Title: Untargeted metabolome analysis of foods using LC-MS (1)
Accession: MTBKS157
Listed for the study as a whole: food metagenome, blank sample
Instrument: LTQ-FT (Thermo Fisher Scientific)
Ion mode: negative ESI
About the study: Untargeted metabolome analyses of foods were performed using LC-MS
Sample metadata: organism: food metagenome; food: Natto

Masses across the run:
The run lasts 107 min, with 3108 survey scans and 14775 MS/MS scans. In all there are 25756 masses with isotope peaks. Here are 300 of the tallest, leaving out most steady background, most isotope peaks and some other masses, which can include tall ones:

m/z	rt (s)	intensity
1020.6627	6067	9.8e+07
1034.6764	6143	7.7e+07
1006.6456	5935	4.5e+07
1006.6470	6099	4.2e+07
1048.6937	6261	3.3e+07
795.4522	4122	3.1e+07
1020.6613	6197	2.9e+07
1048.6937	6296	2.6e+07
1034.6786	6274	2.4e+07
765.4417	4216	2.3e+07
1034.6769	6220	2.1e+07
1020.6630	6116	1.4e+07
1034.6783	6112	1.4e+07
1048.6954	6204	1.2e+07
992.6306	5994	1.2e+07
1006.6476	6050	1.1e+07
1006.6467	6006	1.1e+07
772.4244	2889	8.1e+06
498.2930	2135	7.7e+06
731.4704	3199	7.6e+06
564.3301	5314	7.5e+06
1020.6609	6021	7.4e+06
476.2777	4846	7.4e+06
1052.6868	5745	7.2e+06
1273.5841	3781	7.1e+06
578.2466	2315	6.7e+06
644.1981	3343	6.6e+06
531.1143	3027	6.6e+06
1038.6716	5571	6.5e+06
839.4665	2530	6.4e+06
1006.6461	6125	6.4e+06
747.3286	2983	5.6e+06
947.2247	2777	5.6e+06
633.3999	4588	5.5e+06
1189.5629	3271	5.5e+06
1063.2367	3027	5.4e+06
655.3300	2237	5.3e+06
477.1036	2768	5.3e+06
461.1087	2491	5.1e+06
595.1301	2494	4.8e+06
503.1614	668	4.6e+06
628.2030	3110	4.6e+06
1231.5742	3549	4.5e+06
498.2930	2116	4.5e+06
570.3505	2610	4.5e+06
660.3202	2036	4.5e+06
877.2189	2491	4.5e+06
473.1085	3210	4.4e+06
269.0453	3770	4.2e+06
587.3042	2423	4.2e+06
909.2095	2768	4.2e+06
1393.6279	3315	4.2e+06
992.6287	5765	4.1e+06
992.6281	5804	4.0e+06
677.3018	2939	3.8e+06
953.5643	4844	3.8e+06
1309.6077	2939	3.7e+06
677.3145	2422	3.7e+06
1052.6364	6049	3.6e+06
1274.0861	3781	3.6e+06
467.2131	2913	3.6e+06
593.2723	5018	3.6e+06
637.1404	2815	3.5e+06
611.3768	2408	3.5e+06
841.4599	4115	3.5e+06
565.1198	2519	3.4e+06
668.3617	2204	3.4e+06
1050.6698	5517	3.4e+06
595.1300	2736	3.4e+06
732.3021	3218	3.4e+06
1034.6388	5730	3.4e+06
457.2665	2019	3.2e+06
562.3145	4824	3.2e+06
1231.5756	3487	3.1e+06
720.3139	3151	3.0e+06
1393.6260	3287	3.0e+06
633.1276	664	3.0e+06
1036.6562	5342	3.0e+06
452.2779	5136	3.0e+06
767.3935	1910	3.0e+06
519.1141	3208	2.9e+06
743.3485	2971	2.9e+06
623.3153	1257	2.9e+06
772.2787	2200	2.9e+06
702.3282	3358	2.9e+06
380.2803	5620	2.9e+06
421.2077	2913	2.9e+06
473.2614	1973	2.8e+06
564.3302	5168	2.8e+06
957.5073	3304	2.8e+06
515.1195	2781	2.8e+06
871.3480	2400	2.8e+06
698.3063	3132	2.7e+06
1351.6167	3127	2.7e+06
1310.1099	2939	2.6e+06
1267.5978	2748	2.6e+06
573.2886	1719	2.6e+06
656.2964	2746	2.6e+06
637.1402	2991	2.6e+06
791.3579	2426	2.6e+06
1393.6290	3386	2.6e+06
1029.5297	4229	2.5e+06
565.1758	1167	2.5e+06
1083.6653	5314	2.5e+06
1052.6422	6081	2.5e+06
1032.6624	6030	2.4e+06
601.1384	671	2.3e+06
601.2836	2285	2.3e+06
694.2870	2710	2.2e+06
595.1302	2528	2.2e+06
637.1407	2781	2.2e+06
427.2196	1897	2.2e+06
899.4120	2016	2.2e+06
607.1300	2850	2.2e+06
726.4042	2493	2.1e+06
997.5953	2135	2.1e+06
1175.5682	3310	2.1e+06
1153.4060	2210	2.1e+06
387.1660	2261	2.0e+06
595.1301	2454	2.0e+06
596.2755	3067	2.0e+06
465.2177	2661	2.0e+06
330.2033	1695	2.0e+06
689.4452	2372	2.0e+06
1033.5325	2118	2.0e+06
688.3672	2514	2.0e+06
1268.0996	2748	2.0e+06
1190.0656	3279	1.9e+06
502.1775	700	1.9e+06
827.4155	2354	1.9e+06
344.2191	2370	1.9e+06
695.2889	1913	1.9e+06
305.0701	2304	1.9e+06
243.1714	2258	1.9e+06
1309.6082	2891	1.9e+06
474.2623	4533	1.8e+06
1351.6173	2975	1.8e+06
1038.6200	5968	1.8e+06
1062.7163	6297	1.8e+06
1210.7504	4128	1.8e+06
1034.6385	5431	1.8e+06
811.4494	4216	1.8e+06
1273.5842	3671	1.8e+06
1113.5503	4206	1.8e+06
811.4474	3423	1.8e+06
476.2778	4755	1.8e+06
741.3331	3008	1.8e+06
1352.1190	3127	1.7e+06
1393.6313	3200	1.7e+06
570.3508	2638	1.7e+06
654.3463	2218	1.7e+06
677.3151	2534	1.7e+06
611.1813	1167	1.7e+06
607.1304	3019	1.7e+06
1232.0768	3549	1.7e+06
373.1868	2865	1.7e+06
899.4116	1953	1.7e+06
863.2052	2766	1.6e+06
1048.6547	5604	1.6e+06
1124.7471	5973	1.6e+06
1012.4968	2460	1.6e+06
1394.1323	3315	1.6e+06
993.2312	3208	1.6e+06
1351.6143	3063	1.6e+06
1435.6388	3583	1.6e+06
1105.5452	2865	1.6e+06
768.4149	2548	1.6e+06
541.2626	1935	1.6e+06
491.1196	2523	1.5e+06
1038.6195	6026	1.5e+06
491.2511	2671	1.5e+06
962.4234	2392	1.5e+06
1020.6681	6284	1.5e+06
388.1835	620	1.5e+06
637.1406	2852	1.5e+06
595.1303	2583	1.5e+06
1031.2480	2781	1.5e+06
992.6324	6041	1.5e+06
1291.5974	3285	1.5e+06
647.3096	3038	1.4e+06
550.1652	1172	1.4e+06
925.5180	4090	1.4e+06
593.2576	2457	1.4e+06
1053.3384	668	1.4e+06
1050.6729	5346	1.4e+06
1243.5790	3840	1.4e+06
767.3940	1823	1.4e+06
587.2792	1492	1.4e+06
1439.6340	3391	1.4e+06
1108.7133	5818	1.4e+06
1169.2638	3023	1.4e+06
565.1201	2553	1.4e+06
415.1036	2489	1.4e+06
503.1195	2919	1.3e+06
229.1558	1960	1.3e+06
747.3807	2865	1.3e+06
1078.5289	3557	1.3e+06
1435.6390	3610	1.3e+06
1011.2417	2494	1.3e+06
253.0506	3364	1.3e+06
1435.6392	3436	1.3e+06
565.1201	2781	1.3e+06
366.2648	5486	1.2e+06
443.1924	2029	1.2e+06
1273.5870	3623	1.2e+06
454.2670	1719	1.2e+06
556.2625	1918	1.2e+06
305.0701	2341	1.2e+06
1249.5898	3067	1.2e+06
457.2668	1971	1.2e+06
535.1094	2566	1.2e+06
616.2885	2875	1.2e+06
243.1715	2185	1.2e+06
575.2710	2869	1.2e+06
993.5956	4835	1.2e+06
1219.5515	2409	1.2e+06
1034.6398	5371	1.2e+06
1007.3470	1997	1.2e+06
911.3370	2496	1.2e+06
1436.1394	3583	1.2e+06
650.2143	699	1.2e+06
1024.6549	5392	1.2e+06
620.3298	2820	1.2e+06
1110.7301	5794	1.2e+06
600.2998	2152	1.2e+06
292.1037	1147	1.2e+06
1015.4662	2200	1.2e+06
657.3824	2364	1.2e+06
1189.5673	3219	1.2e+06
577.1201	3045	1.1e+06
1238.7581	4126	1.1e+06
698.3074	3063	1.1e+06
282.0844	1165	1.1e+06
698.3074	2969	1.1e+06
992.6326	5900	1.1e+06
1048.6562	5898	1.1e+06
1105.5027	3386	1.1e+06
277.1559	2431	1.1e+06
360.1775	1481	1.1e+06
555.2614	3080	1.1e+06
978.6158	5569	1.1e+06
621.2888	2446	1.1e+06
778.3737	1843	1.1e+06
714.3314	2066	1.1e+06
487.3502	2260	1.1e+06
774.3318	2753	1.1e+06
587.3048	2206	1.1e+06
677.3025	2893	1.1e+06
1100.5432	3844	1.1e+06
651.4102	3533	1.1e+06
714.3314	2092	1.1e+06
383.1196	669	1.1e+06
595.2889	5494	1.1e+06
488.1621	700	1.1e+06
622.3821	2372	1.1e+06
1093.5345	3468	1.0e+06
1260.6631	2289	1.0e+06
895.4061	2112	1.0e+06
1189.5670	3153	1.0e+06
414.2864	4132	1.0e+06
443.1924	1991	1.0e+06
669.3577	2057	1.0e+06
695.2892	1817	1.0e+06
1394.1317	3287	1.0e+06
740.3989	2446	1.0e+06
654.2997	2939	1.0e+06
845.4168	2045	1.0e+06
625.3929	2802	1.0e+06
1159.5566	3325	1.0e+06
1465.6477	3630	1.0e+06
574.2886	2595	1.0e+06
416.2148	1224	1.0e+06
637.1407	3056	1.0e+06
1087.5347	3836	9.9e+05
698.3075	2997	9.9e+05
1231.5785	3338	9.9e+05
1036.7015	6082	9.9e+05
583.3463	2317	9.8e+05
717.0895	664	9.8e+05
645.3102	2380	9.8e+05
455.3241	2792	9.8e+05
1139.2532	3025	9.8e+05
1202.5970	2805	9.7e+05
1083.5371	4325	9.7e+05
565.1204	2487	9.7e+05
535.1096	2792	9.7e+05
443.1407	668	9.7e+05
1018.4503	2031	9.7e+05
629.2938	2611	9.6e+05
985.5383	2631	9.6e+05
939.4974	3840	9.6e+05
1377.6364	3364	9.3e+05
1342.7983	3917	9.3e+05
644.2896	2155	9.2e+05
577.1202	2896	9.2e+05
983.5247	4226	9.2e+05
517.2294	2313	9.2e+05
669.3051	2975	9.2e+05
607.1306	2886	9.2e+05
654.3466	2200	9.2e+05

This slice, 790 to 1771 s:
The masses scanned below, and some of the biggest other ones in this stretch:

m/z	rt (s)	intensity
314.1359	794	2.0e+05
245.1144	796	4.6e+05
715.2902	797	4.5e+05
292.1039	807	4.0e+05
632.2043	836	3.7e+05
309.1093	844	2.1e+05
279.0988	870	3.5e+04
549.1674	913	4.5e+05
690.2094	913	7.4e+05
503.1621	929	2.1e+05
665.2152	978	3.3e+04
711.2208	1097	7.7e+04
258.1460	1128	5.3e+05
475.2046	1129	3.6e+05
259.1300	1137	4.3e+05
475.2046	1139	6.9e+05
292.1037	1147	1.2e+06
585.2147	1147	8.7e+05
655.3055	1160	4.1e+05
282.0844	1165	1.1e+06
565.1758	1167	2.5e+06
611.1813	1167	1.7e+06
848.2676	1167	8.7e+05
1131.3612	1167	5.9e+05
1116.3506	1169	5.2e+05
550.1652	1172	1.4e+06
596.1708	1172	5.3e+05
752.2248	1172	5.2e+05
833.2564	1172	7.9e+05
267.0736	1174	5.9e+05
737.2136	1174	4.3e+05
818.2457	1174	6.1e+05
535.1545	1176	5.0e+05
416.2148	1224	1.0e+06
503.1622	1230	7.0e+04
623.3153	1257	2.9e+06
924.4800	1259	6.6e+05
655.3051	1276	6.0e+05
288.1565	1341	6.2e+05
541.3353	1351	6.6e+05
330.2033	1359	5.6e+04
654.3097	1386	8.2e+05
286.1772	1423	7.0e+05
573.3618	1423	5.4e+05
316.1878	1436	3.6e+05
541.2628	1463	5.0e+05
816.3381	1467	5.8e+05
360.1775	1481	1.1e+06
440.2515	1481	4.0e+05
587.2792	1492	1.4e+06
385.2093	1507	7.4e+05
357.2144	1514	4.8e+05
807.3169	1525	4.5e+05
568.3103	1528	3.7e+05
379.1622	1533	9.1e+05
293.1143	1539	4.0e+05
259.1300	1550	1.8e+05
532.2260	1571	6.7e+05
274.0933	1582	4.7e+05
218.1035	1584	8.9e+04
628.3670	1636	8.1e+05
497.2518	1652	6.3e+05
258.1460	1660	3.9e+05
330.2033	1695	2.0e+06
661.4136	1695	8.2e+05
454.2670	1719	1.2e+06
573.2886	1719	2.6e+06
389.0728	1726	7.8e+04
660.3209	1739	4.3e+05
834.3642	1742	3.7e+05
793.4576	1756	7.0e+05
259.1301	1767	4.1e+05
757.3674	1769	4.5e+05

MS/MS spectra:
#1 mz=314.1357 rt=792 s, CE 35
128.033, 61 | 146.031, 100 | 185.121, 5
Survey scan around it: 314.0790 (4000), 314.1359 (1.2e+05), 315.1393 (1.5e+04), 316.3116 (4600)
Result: Ion formula probably C13H20N3O6-. Some main peaks are unassigned, so the spectrum may be mixed.

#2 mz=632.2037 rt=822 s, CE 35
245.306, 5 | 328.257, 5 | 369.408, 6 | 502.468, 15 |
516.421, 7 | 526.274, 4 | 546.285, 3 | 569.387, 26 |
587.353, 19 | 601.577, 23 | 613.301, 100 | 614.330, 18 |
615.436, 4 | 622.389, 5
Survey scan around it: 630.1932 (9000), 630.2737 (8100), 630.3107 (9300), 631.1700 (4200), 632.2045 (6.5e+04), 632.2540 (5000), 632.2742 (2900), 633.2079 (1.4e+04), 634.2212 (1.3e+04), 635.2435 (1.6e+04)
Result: Ion formula probably C23H38NO19-. Some main peaks are unassigned, so the spectrum may be mixed.

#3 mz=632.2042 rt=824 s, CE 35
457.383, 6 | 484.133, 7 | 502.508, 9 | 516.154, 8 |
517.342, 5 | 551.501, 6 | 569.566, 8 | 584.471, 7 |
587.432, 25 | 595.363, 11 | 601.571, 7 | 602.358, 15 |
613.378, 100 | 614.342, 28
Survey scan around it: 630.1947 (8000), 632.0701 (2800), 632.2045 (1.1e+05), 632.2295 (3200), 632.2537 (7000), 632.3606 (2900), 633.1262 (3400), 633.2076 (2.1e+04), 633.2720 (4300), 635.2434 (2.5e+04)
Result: Ion formula probably C23H38NO19-. Some main peaks are unassigned, so the spectrum may be mixed.

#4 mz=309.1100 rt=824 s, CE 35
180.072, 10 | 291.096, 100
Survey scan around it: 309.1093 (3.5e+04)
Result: Likely alpha-Glutamyl-Tyrosine, NC(CCC(=O)O)C(=O)NC(Cc1ccc(O)cc1)C(=O)O or a close isomer (C14H18N2O6, [M-H]-). Estimated probability 0.75.
Annotated peaks: 291.096 C14H15N2O5- (loss of H2O)

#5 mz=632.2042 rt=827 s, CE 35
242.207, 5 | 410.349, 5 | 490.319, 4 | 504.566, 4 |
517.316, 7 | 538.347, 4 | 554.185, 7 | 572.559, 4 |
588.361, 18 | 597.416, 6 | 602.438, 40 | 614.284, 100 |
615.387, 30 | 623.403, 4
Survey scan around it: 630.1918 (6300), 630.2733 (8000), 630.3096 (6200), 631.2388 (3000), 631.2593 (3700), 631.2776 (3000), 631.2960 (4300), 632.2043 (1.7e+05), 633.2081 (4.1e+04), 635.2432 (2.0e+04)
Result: Ion formula probably C23H38NO19-. Some main peaks are unassigned, so the spectrum may be mixed.

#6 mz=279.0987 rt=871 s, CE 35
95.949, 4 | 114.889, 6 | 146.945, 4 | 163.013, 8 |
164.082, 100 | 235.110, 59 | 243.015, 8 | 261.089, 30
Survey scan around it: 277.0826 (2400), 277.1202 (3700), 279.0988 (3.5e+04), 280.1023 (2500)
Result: Ion formula probably C13H15N2O5-. Some main peaks are unassigned, so the spectrum may be mixed.

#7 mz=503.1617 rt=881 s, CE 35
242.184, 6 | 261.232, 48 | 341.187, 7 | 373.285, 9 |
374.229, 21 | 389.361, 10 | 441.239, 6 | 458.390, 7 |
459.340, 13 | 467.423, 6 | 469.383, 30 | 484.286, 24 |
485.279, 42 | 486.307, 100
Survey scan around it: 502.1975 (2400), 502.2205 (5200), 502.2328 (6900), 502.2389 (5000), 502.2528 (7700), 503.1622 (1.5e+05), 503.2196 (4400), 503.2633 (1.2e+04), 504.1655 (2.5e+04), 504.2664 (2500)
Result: Ion formula probably C18H31O16-. Some main peaks are unassigned, so the spectrum may be mixed.

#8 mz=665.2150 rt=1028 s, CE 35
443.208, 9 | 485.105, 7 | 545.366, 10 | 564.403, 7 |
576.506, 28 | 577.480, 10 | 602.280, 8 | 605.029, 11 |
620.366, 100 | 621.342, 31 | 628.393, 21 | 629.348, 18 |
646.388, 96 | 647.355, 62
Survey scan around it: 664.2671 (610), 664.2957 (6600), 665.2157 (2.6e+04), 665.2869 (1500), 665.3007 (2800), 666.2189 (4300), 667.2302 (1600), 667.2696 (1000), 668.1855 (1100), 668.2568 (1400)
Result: Ion formula probably C24H41O21-. This scan alone may not settle the call. Some main peaks are unassigned, so the spectrum may be mixed.

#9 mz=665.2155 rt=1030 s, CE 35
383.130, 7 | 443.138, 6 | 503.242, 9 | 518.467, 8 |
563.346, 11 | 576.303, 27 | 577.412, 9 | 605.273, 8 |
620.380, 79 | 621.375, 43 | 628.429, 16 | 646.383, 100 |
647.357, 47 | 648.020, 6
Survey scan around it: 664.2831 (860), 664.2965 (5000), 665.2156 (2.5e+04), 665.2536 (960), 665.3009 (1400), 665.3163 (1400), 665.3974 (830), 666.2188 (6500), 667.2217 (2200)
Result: Ion formula probably C24H41O21-. This scan alone may not settle the call. Some main peaks are unassigned, so the spectrum may be mixed.

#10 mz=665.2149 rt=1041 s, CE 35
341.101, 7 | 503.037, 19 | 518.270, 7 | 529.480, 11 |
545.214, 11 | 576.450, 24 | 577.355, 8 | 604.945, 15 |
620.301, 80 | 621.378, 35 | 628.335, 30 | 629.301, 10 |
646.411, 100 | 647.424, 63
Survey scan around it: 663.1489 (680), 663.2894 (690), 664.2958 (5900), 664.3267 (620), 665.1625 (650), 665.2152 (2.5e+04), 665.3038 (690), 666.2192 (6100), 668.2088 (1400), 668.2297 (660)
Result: Ion formula probably C24H41O21-. This scan alone may not settle the call. Some main peaks are unassigned, so the spectrum may be mixed.

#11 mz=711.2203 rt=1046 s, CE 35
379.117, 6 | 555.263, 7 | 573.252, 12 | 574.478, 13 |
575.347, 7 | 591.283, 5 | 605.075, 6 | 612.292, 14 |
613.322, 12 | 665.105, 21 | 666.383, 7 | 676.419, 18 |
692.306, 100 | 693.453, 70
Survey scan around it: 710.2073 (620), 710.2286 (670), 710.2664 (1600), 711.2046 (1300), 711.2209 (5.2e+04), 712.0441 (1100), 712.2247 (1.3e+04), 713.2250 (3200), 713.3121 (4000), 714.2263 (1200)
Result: Ion formula probably C25H43O23-. Another ion of the same compound would help confirm this. Some main peaks are unassigned, so the spectrum may be mixed.

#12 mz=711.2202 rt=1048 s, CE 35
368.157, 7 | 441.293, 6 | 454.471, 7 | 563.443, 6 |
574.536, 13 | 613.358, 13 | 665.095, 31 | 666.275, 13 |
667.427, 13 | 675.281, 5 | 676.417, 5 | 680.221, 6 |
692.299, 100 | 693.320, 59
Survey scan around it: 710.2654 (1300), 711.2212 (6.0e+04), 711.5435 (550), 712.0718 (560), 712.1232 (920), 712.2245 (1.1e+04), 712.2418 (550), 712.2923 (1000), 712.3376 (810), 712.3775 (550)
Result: Ion formula probably C25H43O23-. Another ion of the same compound would help confirm this. Some main peaks are unassigned, so the spectrum may be mixed.

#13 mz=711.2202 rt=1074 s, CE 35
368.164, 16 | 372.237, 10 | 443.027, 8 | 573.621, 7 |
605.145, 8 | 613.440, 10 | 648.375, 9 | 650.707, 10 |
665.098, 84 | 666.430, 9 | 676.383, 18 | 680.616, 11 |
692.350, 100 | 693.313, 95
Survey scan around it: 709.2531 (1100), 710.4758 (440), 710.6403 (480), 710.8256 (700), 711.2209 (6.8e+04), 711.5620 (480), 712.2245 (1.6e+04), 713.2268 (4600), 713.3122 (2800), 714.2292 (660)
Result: Ion formula probably C25H43O23-. Some main peaks are unassigned, so the spectrum may be mixed.

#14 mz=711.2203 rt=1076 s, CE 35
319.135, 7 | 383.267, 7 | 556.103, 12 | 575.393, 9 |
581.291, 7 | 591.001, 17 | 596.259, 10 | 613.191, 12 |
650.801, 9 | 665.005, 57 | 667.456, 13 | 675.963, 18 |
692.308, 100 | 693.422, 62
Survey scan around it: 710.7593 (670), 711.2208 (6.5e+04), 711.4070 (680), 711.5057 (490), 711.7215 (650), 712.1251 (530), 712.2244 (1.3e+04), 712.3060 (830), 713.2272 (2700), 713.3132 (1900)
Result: Ion formula probably C25H43O23-. Another ion of the same compound would help confirm this. Some main peaks are unassigned, so the spectrum may be mixed.

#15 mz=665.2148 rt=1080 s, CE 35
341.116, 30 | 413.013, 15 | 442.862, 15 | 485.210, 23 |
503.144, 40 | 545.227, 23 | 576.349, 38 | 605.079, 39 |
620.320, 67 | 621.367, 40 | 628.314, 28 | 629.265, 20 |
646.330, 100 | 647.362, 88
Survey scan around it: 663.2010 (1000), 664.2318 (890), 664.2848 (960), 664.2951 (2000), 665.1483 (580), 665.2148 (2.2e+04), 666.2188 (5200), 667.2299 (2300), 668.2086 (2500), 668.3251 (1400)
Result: Ion formula probably C24H41O21-. Some main peaks are unassigned, so the spectrum may be mixed.

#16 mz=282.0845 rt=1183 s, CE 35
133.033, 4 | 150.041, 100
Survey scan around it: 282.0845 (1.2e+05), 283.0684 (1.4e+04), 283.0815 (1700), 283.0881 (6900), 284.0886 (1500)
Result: Likely Guanosine, Nc1nc2c(ncn2C2OC(CO)C(O)C2O)c(=O)[nH]1 or a close isomer (C10H13N5O5, [M-H]-). This scan alone may not settle the call. Estimated probability 0.73.
Possible structures for C10H13N5O5 [M-H]- (probability): Guanosine, Nc1nc2c(ncn2C2OC(CO)C(O)C2O)c(=O)[nH]1: 29%; Nc1nc2c(ncn2C2(O)COC(CO)C2O)c(=O)[nH]1: 4%; none of these: 67%
Annotated peaks: 150.041 C4H8NO5- (loss of C6H4N4)

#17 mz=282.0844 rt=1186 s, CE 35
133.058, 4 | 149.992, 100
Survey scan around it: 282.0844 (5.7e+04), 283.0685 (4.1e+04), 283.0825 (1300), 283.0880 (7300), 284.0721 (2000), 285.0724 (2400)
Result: Ion formula C10H12N5O5-; adduct and structure open. This scan alone may not settle the call. Some main peaks are unassigned, so the spectrum may be mixed.

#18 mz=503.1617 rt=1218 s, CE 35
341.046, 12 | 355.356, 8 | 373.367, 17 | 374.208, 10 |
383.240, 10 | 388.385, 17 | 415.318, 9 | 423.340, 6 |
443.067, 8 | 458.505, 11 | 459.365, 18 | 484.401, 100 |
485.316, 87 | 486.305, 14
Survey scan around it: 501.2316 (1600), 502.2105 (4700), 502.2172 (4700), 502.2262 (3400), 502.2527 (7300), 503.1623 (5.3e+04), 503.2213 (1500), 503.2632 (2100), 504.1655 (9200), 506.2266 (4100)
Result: Ion formula probably C18H31O16-. Some main peaks are unassigned, so the spectrum may be mixed.

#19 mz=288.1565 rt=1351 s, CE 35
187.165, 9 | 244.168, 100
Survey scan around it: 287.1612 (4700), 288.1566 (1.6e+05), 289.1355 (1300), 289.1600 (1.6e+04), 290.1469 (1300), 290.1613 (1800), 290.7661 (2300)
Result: Ion formula probably C12H22N3O5-. Estimated probability 0.64.
Possible structures for C12H23N3O5 [M-H]- (probability): Vazabitide B, CC(C)C(N)C(=O)NC(C(=O)O)C1CC(O)C(O)CN1: 18%; none of these: 82%
Annotated peaks: 244.168 C11H22N3O3- (loss of CO2)

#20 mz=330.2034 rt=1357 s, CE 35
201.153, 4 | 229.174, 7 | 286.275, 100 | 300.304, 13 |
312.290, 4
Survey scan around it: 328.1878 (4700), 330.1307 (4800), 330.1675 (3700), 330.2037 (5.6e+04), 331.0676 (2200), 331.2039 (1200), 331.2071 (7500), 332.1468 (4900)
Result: Ion formula probably C15H28N3O5-. Some main peaks are unassigned, so the spectrum may be mixed.

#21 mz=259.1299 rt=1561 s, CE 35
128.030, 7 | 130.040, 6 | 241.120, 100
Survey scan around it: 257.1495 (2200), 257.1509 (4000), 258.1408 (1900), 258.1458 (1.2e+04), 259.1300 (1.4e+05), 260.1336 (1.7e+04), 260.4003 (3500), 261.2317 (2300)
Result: Ion formula probably C11H19N2O5-. This spectrum alone may not be enough to confirm it. Estimated probability 0.77.
Possible structures for C11H20N2O5 [M-H]- (probability): gamma-Glu-Ile, CCC(C)C(NC(=O)CCC(N)C(=O)O)C(=O)O: 7%; gamma-Glutamylleucine, CC(C)CC(NC(=O)CCC(N)C(=O)O)C(=O)O: 5%; 2-[[(4S)-4-amino-4-carboxybutanoyl]amino]hexanoic acid, CCCCC(NC(=O)CCC(N)C(=O)O)C(=O)O: 4%; none of these: 84%
Annotated peaks: 241.120 C11H17N2O4- (loss of H2O)

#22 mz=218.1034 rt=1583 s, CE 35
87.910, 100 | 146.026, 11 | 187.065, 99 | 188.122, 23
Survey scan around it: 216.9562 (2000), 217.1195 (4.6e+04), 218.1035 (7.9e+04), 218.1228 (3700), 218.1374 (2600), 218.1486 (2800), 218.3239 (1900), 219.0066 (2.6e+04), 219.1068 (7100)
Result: Ion formula probably C9H16NO5-. This scan alone may not settle the call. Some main peaks are unassigned, so the spectrum may be mixed.

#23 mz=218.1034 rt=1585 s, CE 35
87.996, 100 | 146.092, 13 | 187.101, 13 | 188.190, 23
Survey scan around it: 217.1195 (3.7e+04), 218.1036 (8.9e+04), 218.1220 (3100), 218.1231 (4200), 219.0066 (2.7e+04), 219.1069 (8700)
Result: Ion formula probably C9H16NO5-. This scan alone may not settle the call. Estimated probability 0.80.

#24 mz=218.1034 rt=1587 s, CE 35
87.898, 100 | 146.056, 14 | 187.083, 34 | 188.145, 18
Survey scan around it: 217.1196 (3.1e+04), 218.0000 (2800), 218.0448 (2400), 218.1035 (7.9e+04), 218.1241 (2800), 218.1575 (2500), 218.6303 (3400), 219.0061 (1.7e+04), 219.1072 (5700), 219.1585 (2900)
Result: Ion formula probably C9H16NO5-. This scan alone may not settle the call. Some main peaks are unassigned, so the spectrum may be mixed.

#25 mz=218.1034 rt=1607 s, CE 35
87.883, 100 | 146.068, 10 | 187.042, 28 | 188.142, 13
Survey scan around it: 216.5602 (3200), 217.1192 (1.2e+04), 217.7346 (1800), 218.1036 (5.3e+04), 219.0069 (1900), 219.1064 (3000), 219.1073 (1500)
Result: Ion formula probably C9H16NO5-. This scan alone may not settle the call. Some main peaks are unassigned, so the spectrum may be mixed.

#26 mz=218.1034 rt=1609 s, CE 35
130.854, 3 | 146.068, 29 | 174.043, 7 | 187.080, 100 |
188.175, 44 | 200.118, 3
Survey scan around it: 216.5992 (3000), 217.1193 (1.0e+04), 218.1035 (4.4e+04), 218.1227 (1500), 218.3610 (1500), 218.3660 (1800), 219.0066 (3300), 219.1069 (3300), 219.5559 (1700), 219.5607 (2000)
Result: Ion formula probably C9H16NO5-. This scan alone may not settle the call. Some main peaks are unassigned, so the spectrum may be mixed.

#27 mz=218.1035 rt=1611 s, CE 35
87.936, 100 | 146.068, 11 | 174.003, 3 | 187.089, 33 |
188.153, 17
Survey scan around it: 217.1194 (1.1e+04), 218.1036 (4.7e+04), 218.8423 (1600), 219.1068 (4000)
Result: Ion formula probably C9H16NO5-. This scan alone may not settle the call. Some main peaks are unassigned, so the spectrum may be mixed.

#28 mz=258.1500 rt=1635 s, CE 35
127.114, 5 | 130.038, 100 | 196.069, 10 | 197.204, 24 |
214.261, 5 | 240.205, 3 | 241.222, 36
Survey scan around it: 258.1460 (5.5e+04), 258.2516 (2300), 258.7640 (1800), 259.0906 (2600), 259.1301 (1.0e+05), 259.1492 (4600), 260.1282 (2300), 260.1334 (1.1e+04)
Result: Ion formula probably C16H20NO2-. Some main peaks are unassigned, so the spectrum may be mixed.

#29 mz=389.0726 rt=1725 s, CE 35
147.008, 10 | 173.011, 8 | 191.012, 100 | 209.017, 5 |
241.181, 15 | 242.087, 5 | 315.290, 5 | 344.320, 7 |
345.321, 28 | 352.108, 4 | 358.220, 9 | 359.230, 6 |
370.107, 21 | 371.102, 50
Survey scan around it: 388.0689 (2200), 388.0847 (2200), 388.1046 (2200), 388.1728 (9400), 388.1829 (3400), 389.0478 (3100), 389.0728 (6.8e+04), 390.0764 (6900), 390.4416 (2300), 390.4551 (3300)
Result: Likely inorganic or metal-containing ion. This scan alone may not settle the call. Estimated probability 0.78.

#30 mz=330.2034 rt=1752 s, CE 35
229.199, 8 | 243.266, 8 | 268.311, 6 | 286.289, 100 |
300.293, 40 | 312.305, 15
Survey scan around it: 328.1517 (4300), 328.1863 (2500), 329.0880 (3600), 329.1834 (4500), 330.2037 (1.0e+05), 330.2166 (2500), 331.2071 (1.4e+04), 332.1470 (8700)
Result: Ion formula probably C15H28N3O5-. Some main peaks are unassigned, so the spectrum may be mixed.

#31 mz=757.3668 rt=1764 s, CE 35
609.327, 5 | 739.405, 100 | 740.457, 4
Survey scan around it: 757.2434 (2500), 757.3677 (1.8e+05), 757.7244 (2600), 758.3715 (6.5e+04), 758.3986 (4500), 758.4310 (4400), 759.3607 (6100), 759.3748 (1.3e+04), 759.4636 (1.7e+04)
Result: Ion formula probably C37H57O16-. Some main peaks are unassigned, so the spectrum may be mixed.

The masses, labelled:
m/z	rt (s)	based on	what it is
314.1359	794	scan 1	tentatively C13H20N3O6- (the spectrum may be mixed)
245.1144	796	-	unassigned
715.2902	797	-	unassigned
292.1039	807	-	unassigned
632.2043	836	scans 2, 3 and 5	tentatively C23H38NO19- (the spectrum may be mixed)
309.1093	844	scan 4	likely alpha-Glutamyl-Tyrosine or an isomer, C14H18N2O6 [M-H]-
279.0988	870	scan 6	tentatively C13H15N2O5- (the spectrum may be mixed)
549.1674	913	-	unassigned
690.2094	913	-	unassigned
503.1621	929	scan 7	tentatively C18H31O16- (the spectrum may be mixed)
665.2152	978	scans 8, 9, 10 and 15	tentatively C24H41O21- (the spectrum may be mixed)
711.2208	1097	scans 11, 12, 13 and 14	tentatively C25H43O23- (the spectrum may be mixed)
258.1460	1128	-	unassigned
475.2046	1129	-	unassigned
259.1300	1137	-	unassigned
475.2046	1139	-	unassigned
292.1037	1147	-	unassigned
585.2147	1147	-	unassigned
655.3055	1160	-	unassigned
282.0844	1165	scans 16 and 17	likely Guanosine or an isomer, C10H13N5O5 [M-H]-
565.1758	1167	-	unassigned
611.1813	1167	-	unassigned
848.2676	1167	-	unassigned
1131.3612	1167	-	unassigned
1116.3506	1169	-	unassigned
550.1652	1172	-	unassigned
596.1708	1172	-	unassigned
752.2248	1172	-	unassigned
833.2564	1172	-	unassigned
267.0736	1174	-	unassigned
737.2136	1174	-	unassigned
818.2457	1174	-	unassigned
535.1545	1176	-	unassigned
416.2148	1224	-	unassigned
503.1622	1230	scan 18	tentatively C18H31O16- (the spectrum may be mixed)
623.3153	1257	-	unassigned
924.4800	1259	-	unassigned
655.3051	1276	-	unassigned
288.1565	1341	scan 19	tentatively C12H22N3O5-
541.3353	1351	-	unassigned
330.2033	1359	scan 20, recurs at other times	tentatively C15H28N3O5- (the spectrum may be mixed) (perhaps background, or a peak's tail)
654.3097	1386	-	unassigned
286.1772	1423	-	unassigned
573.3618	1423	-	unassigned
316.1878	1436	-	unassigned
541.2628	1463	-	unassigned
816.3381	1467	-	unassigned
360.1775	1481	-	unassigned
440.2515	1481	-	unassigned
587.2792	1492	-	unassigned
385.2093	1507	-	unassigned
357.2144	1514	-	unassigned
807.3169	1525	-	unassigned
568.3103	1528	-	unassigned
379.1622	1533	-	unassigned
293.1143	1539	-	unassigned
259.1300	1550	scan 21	tentatively C11H19N2O5-
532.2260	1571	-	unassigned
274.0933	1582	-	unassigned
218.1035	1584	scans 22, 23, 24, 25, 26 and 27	tentatively C9H16NO5- (the spectrum may be mixed)
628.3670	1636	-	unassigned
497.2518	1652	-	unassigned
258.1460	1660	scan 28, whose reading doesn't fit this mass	unassigned
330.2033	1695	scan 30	tentatively C15H28N3O5- (the spectrum may be mixed)
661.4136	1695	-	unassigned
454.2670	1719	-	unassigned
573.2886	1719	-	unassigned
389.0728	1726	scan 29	probably an inorganic or metal-containing ion
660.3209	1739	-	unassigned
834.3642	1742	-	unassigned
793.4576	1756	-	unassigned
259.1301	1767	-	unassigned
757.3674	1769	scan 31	tentatively C37H57O16- (the spectrum may be mixed)